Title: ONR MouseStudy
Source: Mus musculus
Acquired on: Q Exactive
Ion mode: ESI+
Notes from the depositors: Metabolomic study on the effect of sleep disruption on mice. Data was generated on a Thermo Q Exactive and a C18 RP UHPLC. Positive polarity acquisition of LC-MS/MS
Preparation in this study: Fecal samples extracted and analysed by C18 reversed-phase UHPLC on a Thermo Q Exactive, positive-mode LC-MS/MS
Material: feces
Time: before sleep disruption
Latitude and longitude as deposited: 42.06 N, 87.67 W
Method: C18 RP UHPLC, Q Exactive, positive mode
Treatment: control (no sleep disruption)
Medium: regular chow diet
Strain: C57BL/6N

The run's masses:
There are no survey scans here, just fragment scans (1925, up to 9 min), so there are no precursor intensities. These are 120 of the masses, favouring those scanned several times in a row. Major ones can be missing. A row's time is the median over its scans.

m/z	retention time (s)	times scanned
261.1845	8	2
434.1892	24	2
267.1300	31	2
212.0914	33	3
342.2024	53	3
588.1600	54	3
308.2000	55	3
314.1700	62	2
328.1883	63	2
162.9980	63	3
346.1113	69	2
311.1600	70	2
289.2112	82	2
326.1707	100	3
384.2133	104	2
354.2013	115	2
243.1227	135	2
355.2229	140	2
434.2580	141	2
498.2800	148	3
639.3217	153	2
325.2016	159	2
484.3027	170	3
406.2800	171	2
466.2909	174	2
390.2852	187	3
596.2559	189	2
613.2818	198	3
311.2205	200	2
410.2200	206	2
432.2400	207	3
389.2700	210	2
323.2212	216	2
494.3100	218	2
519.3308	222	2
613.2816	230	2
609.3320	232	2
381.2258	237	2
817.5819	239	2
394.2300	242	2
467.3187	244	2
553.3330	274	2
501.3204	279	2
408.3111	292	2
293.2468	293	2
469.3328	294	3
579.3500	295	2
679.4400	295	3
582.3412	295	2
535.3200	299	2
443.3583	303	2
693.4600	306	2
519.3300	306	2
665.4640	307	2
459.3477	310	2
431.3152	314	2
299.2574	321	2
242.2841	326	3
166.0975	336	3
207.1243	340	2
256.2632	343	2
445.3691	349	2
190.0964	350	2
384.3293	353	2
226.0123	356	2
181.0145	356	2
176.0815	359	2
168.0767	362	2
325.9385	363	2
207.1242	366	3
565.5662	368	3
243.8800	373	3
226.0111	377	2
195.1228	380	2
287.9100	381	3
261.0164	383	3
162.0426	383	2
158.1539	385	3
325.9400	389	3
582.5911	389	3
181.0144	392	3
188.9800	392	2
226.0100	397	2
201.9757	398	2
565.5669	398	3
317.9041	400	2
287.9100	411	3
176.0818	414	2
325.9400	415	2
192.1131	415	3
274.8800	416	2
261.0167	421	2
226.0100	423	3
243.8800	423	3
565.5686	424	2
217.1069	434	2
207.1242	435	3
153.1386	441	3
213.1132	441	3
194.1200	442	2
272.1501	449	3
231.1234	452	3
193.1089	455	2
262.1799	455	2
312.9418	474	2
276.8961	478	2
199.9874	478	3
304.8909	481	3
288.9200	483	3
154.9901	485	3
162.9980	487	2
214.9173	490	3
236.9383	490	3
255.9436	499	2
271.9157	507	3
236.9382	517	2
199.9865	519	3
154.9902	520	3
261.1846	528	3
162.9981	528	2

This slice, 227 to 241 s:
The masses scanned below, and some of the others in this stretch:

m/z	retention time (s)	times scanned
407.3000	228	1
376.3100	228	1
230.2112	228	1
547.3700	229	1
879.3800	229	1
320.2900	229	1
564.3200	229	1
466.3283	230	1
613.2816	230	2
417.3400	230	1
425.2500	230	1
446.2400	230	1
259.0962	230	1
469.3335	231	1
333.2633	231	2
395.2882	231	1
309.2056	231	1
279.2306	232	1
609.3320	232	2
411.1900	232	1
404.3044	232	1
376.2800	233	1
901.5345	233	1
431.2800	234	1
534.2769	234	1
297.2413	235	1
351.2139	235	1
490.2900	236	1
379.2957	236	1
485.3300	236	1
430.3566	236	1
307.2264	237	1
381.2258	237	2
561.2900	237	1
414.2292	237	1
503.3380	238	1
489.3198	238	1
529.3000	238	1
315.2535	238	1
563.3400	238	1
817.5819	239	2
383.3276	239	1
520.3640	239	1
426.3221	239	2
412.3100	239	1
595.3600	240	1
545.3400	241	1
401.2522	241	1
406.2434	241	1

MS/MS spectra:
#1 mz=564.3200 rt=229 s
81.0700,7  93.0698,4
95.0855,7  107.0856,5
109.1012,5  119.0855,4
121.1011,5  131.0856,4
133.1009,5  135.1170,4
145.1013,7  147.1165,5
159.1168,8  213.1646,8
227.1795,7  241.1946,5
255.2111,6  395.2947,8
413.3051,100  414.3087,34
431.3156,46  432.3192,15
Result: Ion C27H50NO9S+, likely [M+NH4]+ of C27H46O9S; structure open.

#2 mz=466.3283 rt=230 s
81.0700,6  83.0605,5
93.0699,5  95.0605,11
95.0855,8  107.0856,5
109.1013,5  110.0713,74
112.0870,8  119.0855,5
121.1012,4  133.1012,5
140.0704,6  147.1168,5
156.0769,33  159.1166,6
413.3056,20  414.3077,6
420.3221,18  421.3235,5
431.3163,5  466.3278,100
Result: Tentative composition C25H44N3O5+. Confidence 0.53.
Structure candidates for C25H43N3O5 [M+H]+, most likely first: O=C(O)CCCCCCCCCCCCCCCCCC(=O)NC(Cc1cnc[nH]1)C(=O)O (in silico) (10%); other (90%)
Fragment ions: 81.0700 C6H9+; 83.0605 C4H7N2+; 93.0699 C7H9+; 95.0605 C5H7N2+; 95.0855 C7H11+; 107.0856 C8H11+; 109.1013 C8H13+; 110.0713 C5H8N3+; 112.0870 C5H10N3+; 119.0855 C9H11+; 140.0704 C7H10NO2+; 147.1168 C11H15+; 156.0769 C6H10N3O2+; 159.1166 C12H15+; 413.3056 C25H39N3O2+•; 420.3221 C24H42N3O3+ loss of CH2O2; 466.3278 C25H44N3O5+ precursor

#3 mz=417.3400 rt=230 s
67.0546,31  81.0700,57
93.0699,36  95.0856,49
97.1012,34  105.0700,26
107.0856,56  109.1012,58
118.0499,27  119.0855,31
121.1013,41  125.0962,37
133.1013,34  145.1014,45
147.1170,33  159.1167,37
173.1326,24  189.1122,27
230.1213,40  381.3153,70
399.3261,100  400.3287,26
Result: Ion C27H45O3+, likely [M+H-2H2O]+ of C27H48O5; structure open. Confidence 0.85. Class: Steroids and steroid derivatives.
Structure candidates for C27H48O5 [M+H-2H2O]+, most likely first: CC(CO)CC(O)CC(C)C1CCC2C3C(O)CC4CC(O)CCC4(C)C3CC(O)C12C (6%); Latimerol, CC(CCCC(CO)CO)C1CCC2C3C(O)CC4CC(O)CCC4(C)C3CC(O)C12C (5%); 5beta-Bufol, CC(CCCC(C)(O)CO)C1CCC2C3C(O)CC4CC(O)CCC4(C)C3CC(O)C12C (4%); other (85%)
Fragment ions: 67.0546 C5H7+; 81.0700 C6H9+; 93.0699 C7H9+; 95.0856 C7H11+; 97.1012 C7H13+; 105.0700 C8H9+; 107.0856 C8H11+; 109.1012 C8H13+; 119.0855 C9H11+; 125.0962 C8H13O+; 145.1014 C11H13+; 147.1170 C11H15+; 159.1167 C12H15+; 173.1326 C13H17+; 381.3153 C27H41O+ loss of 2 H2O; 399.3261 C27H43O2+ loss of H2O

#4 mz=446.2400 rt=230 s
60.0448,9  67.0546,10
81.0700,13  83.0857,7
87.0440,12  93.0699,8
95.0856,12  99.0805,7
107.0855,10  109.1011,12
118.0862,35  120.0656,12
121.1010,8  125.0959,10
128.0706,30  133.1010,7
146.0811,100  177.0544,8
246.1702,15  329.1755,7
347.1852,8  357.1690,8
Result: Low-mass fragments fit 146.0811 C6H12NO3+, 120.0656 C4H10NO3+, 118.0862 C5H12NO2+, 109.1011 C8H13+, 107.0855 C8H11+, 95.0856 C7H11+, 93.0699 C7H9+, 87.0440 C4H7O2+, 83.0857 C6H11+, 81.0700 C6H9+, 67.0546 C5H7+, 60.0448 C2H6NO+. Candidate ion formulas, none certain: C21H36NO9+, score 0.32. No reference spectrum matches.

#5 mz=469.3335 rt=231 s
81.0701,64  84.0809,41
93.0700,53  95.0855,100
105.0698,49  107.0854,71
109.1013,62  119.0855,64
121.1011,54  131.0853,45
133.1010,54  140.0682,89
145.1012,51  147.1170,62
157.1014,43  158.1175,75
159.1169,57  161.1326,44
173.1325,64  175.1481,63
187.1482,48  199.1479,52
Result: Low-mass fragments fit 173.1325 C13H17+, 161.1326 C12H17+, 159.1169 C12H15+, 157.1014 C12H13+, 147.1170 C11H15+, 145.1012 C11H13+, 131.0853 C10H11+, 119.0855 C9H11+, 109.1013 C8H13+, 107.0854 C8H11+, 105.0698 C8H9+, 95.0855 C7H11+, 93.0700 C7H9+, 84.0809 C5H10N+, 81.0701 C6H9+. Formula: undetermined. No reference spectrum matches.

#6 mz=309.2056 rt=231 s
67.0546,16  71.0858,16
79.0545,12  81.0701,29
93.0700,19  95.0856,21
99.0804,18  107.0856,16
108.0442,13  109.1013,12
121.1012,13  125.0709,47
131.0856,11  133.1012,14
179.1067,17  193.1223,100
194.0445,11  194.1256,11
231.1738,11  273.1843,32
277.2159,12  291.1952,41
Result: A weak lead: FA 18:4;O2, C18H28O4, [M+H]+. Confidence 0.56.
Fragment ions: 67.0546 C5H7+; 71.0858 C5H11+; 79.0545 C6H7+; 81.0701 C6H9+; 93.0700 C7H9+; 95.0856 C7H11+; 99.0804 C6H11O+; 107.0856 C8H11+; 109.1013 C8H13+; 131.0856 C10H11+; 179.1067 C11H15O2+; 193.1223 C12H17O2+; 231.1738 C16H23O+ loss of C2H6O3; 273.1843 C18H25O2+ loss of 2 H2O; 291.1952 C18H27O3+ loss of H2O

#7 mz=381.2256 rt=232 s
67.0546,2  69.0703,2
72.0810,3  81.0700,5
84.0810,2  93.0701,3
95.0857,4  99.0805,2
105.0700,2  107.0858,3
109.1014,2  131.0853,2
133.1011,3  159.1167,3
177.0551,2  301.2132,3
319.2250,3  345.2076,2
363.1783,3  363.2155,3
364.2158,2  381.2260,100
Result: Losses from the precursor: H2O to 363.2155. Low-mass fragments fit 159.1167 C12H15+, 131.0853 C10H11+, 109.1014 C8H13+, 107.0858 C8H11+, 105.0700 C8H9+, 95.0857 C7H11+, 93.0701 C7H9+, 84.0810 C5H10N+, 81.0700 C6H9+, 72.0810 C4H10N+, 69.0703 C5H9+, 67.0546 C5H7+. Formula: undetermined. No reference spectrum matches.

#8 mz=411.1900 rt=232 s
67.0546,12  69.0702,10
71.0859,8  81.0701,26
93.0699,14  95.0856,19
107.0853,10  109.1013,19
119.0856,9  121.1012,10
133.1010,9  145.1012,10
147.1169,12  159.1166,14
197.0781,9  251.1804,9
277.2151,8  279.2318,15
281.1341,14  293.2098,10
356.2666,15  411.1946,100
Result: Tentative composition C23H27N2O5+. This spectrum alone may not be enough to confirm it. Confidence 0.55.
Fragment ions: 67.0546 C5H7+; 69.0702 C5H9+; 71.0859 C5H11+; 81.0701 C6H9+; 93.0699 C7H9+; 95.0856 C7H11+; 107.0853 C8H11+; 109.1013 C8H13+; 119.0856 C9H11+; 145.1012 C11H13+; 147.1169 C11H15+; 159.1166 C12H15+; 251.1804 C19H23+; 281.1341 C22H17+; 411.1946 C23H27N2O5+ precursor

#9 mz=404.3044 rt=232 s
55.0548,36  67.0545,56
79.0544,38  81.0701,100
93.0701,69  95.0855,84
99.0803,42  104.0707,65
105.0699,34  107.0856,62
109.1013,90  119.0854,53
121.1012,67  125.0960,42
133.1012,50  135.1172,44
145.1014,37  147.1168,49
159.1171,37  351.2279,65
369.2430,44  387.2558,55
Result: Low-mass fragments fit 159.1171 C12H15+, 147.1168 C11H15+, 145.1014 C11H13+, 135.1172 C10H15+, 119.0854 C9H11+, 109.1013 C8H13+, 107.0856 C8H11+, 105.0699 C8H9+, 104.0707 C4H10NO2+, 95.0855 C7H11+, 93.0701 C7H9+, 81.0701 C6H9+, 79.0544 C6H7+, 67.0545 C5H7+, 55.0548 C4H7+. Formula: undetermined. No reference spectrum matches.

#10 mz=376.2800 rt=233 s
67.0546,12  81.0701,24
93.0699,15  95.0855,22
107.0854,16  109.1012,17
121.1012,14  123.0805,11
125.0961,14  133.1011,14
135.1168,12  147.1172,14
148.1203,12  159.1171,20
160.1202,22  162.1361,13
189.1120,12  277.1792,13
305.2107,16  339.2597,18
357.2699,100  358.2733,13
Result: Low-mass fragments fit 159.1171 C12H15+, 147.1172 C11H15+, 135.1168 C10H15+, 109.1012 C8H13+, 107.0854 C8H11+, 95.0855 C7H11+, 93.0699 C7H9+, 81.0701 C6H9+, 67.0546 C5H7+. Formula: undetermined. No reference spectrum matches.

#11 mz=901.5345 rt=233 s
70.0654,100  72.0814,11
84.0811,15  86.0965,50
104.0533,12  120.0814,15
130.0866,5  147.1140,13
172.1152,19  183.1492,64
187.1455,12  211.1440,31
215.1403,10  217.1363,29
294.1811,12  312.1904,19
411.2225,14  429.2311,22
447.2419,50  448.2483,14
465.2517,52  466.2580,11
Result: Low-mass fragments fit 120.0814 C8H10N+, 86.0965 C5H12N+, 84.0811 C5H10N+, 72.0814 C4H10N+, 70.0654 C4H8N+. Formula: undetermined. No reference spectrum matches.

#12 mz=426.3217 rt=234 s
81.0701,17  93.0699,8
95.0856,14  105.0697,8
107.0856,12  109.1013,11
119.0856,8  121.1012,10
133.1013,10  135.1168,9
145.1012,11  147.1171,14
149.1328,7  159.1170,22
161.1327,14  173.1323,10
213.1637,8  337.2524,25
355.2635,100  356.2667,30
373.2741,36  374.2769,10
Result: Level 3: C24H40O5 | [M+NH4]+ | cholic acid or isomer | CC(CCC(=O)O)C1CCC2C3C(O)CC4CC(O)CCC4(C)C3CC(O)C12C. Class: Steroids and steroid derivatives.
Fragment ions: 81.0701 C6H9+; 93.0699 C7H9+; 95.0856 C7H11+; 105.0697 C8H9+; 107.0856 C8H11+; 109.1013 C8H13+; 119.0856 C9H11+; 135.1168 C10H15+; 145.1012 C11H13+; 147.1171 C11H15+; 149.1328 C11H17+; 159.1170 C12H15+; 161.1327 C12H17+; 173.1323 C13H17+; 213.1637 C16H21+; 337.2524 C24H33O+; 355.2635 C24H35O2+; 373.2741 C24H37O3+ loss of 2 H2O + NH3

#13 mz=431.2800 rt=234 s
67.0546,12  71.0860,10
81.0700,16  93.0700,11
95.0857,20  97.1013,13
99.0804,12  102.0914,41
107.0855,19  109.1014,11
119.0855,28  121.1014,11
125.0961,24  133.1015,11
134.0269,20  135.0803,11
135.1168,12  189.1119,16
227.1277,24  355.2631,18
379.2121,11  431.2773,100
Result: Comes out with scan 12, and together they fit one molecule, C24H40O5, as [M+NH4]+ there and [M+Na]+ here. From this scan alone: Low-mass fragments fit 135.1168 C10H15+, 119.0855 C9H11+, 109.1014 C8H13+, 107.0855 C8H11+, 97.1013 C7H13+, 95.0857 C7H11+, 93.0700 C7H9+, 81.0700 C6H9+, 71.0860 C5H11+, 67.0546 C5H7+. Formula: undetermined. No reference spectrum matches.

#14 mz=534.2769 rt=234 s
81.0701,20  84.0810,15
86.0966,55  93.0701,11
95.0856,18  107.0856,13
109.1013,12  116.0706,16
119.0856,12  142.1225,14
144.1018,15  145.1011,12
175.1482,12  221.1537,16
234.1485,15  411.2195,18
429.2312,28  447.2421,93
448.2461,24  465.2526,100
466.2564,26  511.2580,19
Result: Low-mass fragments fit 145.1011 C11H13+, 119.0856 C9H11+, 116.0706 C5H10NO2+, 109.1013 C8H13+, 107.0856 C8H11+, 95.0856 C7H11+, 93.0701 C7H9+, 86.0966 C5H12N+, 84.0810 C5H10N+, 81.0701 C6H9+. Formula: undetermined. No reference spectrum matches.

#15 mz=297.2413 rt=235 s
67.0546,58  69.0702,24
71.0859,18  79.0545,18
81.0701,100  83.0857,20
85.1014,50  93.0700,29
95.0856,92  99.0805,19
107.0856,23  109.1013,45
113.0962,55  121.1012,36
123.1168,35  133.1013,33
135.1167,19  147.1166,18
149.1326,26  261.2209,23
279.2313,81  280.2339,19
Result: Tentative composition C18H33O3+. A better scan would help confirm this. Confidence 0.80.
Fragment ions: 67.0546 C5H7+; 69.0702 C5H9+; 71.0859 C5H11+; 79.0545 C6H7+; 81.0701 C6H9+; 83.0857 C6H11+; 85.1014 C6H13+; 93.0700 C7H9+; 95.0856 C7H11+; 99.0805 C6H11O+; 107.0856 C8H11+; 109.1013 C8H13+; 113.0962 C7H13O+; 123.1168 C9H15+; 135.1167 C10H15+; 147.1166 C11H15+; 149.1326 C11H17+; 261.2209 C18H29O+ loss of 2 H2O; 279.2313 C18H31O2+ loss of H2O

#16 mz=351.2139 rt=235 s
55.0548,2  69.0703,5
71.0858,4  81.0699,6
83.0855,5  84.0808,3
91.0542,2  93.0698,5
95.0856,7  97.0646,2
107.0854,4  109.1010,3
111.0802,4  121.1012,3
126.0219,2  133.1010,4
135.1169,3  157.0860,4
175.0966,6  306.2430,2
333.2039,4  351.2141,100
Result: Losses from the precursor: H2O to 333.2039. Low-mass fragments fit 135.1169 C10H15+, 109.1010 C8H13+, 107.0854 C8H11+, 95.0856 C7H11+, 93.0698 C7H9+, 91.0542 C7H7+, 84.0808 C5H10N+, 83.0855 C6H11+, 81.0699 C6H9+, 71.0858 C5H11+, 69.0703 C5H9+, 55.0548 C4H7+. Candidate ion formulas, none certain: C15H31N2O7+, score 0.21. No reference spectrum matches.

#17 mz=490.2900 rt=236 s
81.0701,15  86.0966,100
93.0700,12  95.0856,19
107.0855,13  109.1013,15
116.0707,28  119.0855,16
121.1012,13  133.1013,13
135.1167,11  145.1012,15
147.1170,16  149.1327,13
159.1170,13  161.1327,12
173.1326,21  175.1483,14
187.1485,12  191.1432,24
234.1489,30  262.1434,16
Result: Ion C26H40N3O6+, likely [M+H]+ of C26H39N3O6; structure open. Confidence 0.75.
Fragment ions: 81.0701 C6H9+; 86.0966 C5H12N+; 93.0700 C7H9+; 95.0856 C7H11+; 107.0855 C8H11+; 109.1013 C8H13+; 116.0707 C5H10NO2+; 119.0855 C9H11+; 135.1167 C10H15+; 145.1012 C11H13+; 147.1170 C11H15+; 149.1327 C11H17+; 159.1170 C12H15+; 161.1327 C12H17+; 173.1326 C13H17+; 175.1483 C13H19+; 187.1485 C14H19+; 191.1432 C13H19O+; 234.1489 C14H20NO2+; 262.1434 C15H20NO3+

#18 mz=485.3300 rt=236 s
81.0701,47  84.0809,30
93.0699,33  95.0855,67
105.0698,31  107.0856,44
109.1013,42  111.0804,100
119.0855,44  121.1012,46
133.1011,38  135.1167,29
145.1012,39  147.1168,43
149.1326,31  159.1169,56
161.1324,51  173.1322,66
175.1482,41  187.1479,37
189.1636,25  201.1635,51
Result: Low-mass fragments fit 173.1322 C13H17+, 161.1324 C12H17+, 159.1169 C12H15+, 149.1326 C11H17+, 147.1168 C11H15+, 145.1012 C11H13+, 135.1167 C10H15+, 119.0855 C9H11+, 109.1013 C8H13+, 107.0856 C8H11+, 105.0698 C8H9+, 95.0855 C7H11+, 93.0699 C7H9+, 84.0809 C5H10N+, 81.0701 C6H9+. Formula: undetermined. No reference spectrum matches.

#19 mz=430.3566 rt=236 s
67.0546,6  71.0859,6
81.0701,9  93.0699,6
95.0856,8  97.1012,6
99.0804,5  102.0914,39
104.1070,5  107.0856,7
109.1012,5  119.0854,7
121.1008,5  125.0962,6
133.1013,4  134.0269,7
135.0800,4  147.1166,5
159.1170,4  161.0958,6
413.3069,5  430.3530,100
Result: Low-mass fragments fit 159.1170 C12H15+, 147.1166 C11H15+, 119.0854 C9H11+, 109.1012 C8H13+, 107.0856 C8H11+, 104.1070 C5H14NO+, 97.1012 C7H13+, 95.0856 C7H11+, 93.0699 C7H9+, 81.0701 C6H9+, 71.0859 C5H11+, 67.0546 C5H7+. Formula: undetermined. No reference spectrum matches.

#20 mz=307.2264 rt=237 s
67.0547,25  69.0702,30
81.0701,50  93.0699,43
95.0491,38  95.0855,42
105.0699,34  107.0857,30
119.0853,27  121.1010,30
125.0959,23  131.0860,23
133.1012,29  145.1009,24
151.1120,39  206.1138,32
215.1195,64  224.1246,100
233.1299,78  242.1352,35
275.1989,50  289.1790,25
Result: The ion is C19H31O3+. Confidence 0.99.
Structure candidates for C19H30O3 [M+H]+, most likely first: Oxandrolone, CC12COC(=O)CC1CCC1C2CCC2(C)C1CCC2(C)O (10%); Androstenetriol, CC12CCC(O)CC1=CCC1C2CCC2(C)C(O)C(O)CC12 (5%); other (85%)
Fragment ions: 67.0547 C5H7+; 69.0702 C5H9+; 81.0701 C6H9+; 93.0699 C7H9+; 95.0491 C6H7O+; 95.0855 C7H11+; 105.0699 C8H9+; 107.0857 C8H11+; 119.0853 C9H11+; 125.0959 C8H13O+; 131.0860 C10H11+; 145.1009 C11H13+; 151.1120 C10H15O+; 275.1989 C18H27O2+ loss of CH4O

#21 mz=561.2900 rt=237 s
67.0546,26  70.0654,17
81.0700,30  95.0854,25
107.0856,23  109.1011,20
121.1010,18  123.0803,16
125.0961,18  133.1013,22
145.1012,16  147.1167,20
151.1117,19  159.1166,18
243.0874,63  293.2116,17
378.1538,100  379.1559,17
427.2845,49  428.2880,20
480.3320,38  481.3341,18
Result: Low-mass fragments fit 159.1166 C12H15+, 147.1167 C11H15+, 145.1012 C11H13+, 109.1011 C8H13+, 107.0856 C8H11+, 95.0854 C7H11+, 81.0700 C6H9+, 70.0654 C4H8N+, 67.0546 C5H7+. Formula: undetermined. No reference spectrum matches.

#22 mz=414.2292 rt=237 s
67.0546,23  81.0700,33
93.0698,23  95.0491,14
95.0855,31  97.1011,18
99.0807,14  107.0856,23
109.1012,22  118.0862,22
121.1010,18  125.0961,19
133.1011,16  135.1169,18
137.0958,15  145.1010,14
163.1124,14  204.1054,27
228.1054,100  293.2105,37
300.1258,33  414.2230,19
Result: Low-mass fragments fit 145.1010 C11H13+, 135.1169 C10H15+, 118.0862 C5H12NO2+, 109.1012 C8H13+, 107.0856 C8H11+, 97.1011 C7H13+, 95.0855 C7H11+, 93.0698 C7H9+, 81.0700 C6H9+, 67.0546 C5H7+. Candidate ion formulas, none certain: C21H36NO5S+, score 0.46. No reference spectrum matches.

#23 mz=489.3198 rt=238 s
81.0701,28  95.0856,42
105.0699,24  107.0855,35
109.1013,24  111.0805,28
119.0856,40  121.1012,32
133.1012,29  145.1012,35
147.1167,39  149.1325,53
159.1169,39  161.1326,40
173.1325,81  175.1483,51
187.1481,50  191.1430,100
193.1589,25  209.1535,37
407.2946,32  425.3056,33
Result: Losses from the precursor: CH2O2 + H2O to 425.3056. Low-mass fragments fit 173.1325 C13H17+, 161.1326 C12H17+, 159.1169 C12H15+, 149.1325 C11H17+, 147.1167 C11H15+, 145.1012 C11H13+, 119.0856 C9H11+, 109.1013 C8H13+, 107.0855 C8H11+, 105.0699 C8H9+, 95.0856 C7H11+, 81.0701 C6H9+. Formula: undetermined. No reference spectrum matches.

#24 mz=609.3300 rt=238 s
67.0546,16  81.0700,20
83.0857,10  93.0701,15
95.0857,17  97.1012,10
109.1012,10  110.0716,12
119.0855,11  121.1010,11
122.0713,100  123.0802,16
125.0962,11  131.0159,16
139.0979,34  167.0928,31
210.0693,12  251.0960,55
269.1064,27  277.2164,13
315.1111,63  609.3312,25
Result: Tentative composition C33H45N4O7+. A better scan would help confirm this. Confidence 0.70.
Fragment ions: 67.0546 C5H7+; 81.0700 C6H9+; 83.0857 C6H11+; 93.0701 C7H9+; 95.0857 C7H11+; 97.1012 C7H13+; 109.1012 C8H13+; 110.0716 C5H8N3+; 119.0855 C9H11+; 122.0713 C6H8N3+; 123.0802 C8H11O+; 125.0962 C8H13O+; 139.0979 C6H11N4+; 167.0928 C7H11N4O+; 251.0960 C16H13NO2+•; 269.1064 C19H13N2+; 277.2164 C18H29O2+; 609.3312 C33H45N4O7+ precursor

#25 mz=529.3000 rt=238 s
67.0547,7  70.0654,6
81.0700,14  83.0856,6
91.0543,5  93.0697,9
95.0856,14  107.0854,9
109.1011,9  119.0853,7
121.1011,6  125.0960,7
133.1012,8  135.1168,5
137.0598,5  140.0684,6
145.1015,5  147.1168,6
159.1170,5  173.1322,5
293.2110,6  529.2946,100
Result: Low-mass fragments fit 159.1170 C12H15+, 147.1168 C11H15+, 145.1015 C11H13+, 135.1168 C10H15+, 119.0853 C9H11+, 109.1011 C8H13+, 107.0854 C8H11+, 95.0856 C7H11+, 93.0697 C7H9+, 91.0543 C7H7+, 83.0856 C6H11+, 81.0700 C6H9+, 70.0654 C4H8N+, 67.0547 C5H7+. Formula: undetermined. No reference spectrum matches.

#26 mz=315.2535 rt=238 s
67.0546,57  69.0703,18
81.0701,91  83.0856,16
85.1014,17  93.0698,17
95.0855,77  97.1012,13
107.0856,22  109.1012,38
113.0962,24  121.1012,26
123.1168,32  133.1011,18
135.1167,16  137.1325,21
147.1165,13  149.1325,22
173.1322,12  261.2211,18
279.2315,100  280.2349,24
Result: Ion C18H35O4+, likely [M+H]+ of C18H34O4; structure open. Confidence 0.93. Class: Fatty Acyls.
Fragment ions: 67.0546 C5H7+; 69.0703 C5H9+; 81.0701 C6H9+; 83.0856 C6H11+; 85.1014 C6H13+; 93.0698 C7H9+; 95.0855 C7H11+; 97.1012 C7H13+; 107.0856 C8H11+; 109.1012 C8H13+; 113.0962 C7H13O+; 123.1168 C9H15+; 135.1167 C10H15+; 137.1325 C10H17+; 147.1165 C11H15+; 149.1325 C11H17+; 173.1322 C13H17+; 261.2211 C18H29O+ loss of 3 H2O; 279.2315 C18H31O2+ loss of 2 H2O

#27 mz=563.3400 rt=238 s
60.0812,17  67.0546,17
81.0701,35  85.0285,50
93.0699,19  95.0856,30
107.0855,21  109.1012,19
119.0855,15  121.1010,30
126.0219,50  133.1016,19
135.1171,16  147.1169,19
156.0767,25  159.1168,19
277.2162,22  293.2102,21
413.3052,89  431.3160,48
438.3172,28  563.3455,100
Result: Low-mass fragments fit 159.1168 C12H15+, 147.1169 C11H15+, 135.1171 C10H15+, 119.0855 C9H11+, 109.1012 C8H13+, 107.0855 C8H11+, 95.0856 C7H11+, 93.0699 C7H9+, 85.0285 C4H5O2+, 81.0701 C6H9+, 67.0546 C5H7+, 60.0812 C3H10N+. Formula: undetermined. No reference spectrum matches.

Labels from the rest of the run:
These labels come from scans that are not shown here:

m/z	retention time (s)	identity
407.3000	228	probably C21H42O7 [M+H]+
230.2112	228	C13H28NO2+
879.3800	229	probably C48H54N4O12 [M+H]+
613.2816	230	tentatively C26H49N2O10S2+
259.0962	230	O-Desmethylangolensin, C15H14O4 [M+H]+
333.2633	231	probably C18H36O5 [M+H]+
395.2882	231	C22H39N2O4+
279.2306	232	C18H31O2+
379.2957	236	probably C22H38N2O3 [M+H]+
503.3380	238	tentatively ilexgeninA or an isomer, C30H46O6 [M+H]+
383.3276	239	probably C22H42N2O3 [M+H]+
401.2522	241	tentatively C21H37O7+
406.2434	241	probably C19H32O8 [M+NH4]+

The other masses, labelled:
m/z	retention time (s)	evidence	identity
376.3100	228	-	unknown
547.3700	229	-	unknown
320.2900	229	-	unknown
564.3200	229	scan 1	probably C27H46O9S [M+NH4]+
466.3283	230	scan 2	tentatively C25H44N3O5+
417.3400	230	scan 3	probably C27H48O5 [M+H-2H2O]+
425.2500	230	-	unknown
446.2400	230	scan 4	unknown
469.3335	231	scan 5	unknown
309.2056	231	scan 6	tentatively FA 18:4;O2, C18H28O4 [M+H]+
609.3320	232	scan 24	tentatively C33H45N4O7+
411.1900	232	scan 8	tentatively C23H27N2O5+
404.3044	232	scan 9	unknown
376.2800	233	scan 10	unknown
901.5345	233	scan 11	unknown
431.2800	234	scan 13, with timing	probably [M+Na]+ of the molecule that gives 426.3221 (tentatively cholic acid or an isomer)
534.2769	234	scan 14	unknown
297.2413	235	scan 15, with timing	probably [M+H-H2O]+ of the molecule that gives 315.2535 (C18H34O4)
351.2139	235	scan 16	unknown
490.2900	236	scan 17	probably C26H39N3O6 [M+H]+
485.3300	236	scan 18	unknown
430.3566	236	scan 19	unknown
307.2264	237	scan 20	C19H31O3+
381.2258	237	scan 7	unknown
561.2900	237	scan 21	unknown
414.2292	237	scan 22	unknown
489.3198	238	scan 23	unknown
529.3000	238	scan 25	unknown
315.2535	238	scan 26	probably C18H34O4 [M+H]+
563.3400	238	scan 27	unknown
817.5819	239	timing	probably [2M+H]+ of the molecule that gives 426.3221 (tentatively cholic acid or an isomer)
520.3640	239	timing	probably [M+NH4]+ of the molecule that gives 503.3380 (tentatively ilexgeninA or an isomer)
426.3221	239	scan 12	tentatively cholic acid or an isomer, C24H40O5 [M+NH4]+
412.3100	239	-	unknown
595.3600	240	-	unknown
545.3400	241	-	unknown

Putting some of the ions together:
- At 238 s, 2 masses probably come from one molecule, tentatively ilexgeninA or an isomer (C30H46O6): 503.3380 [M+H]+ and 520.3640 [M+NH4]+.
- At 238 s, 2 masses probably come from one molecule, C18H34O4: 315.2535 [M+H]+ and 297.2413 [M+H-H2O]+.
- At 239 s, 3 masses probably come from one molecule, tentatively cholic acid or an isomer (C24H40O5): 426.3221 [M+NH4]+, 431.2800 [M+Na]+ and 817.5819 [2M+H]+.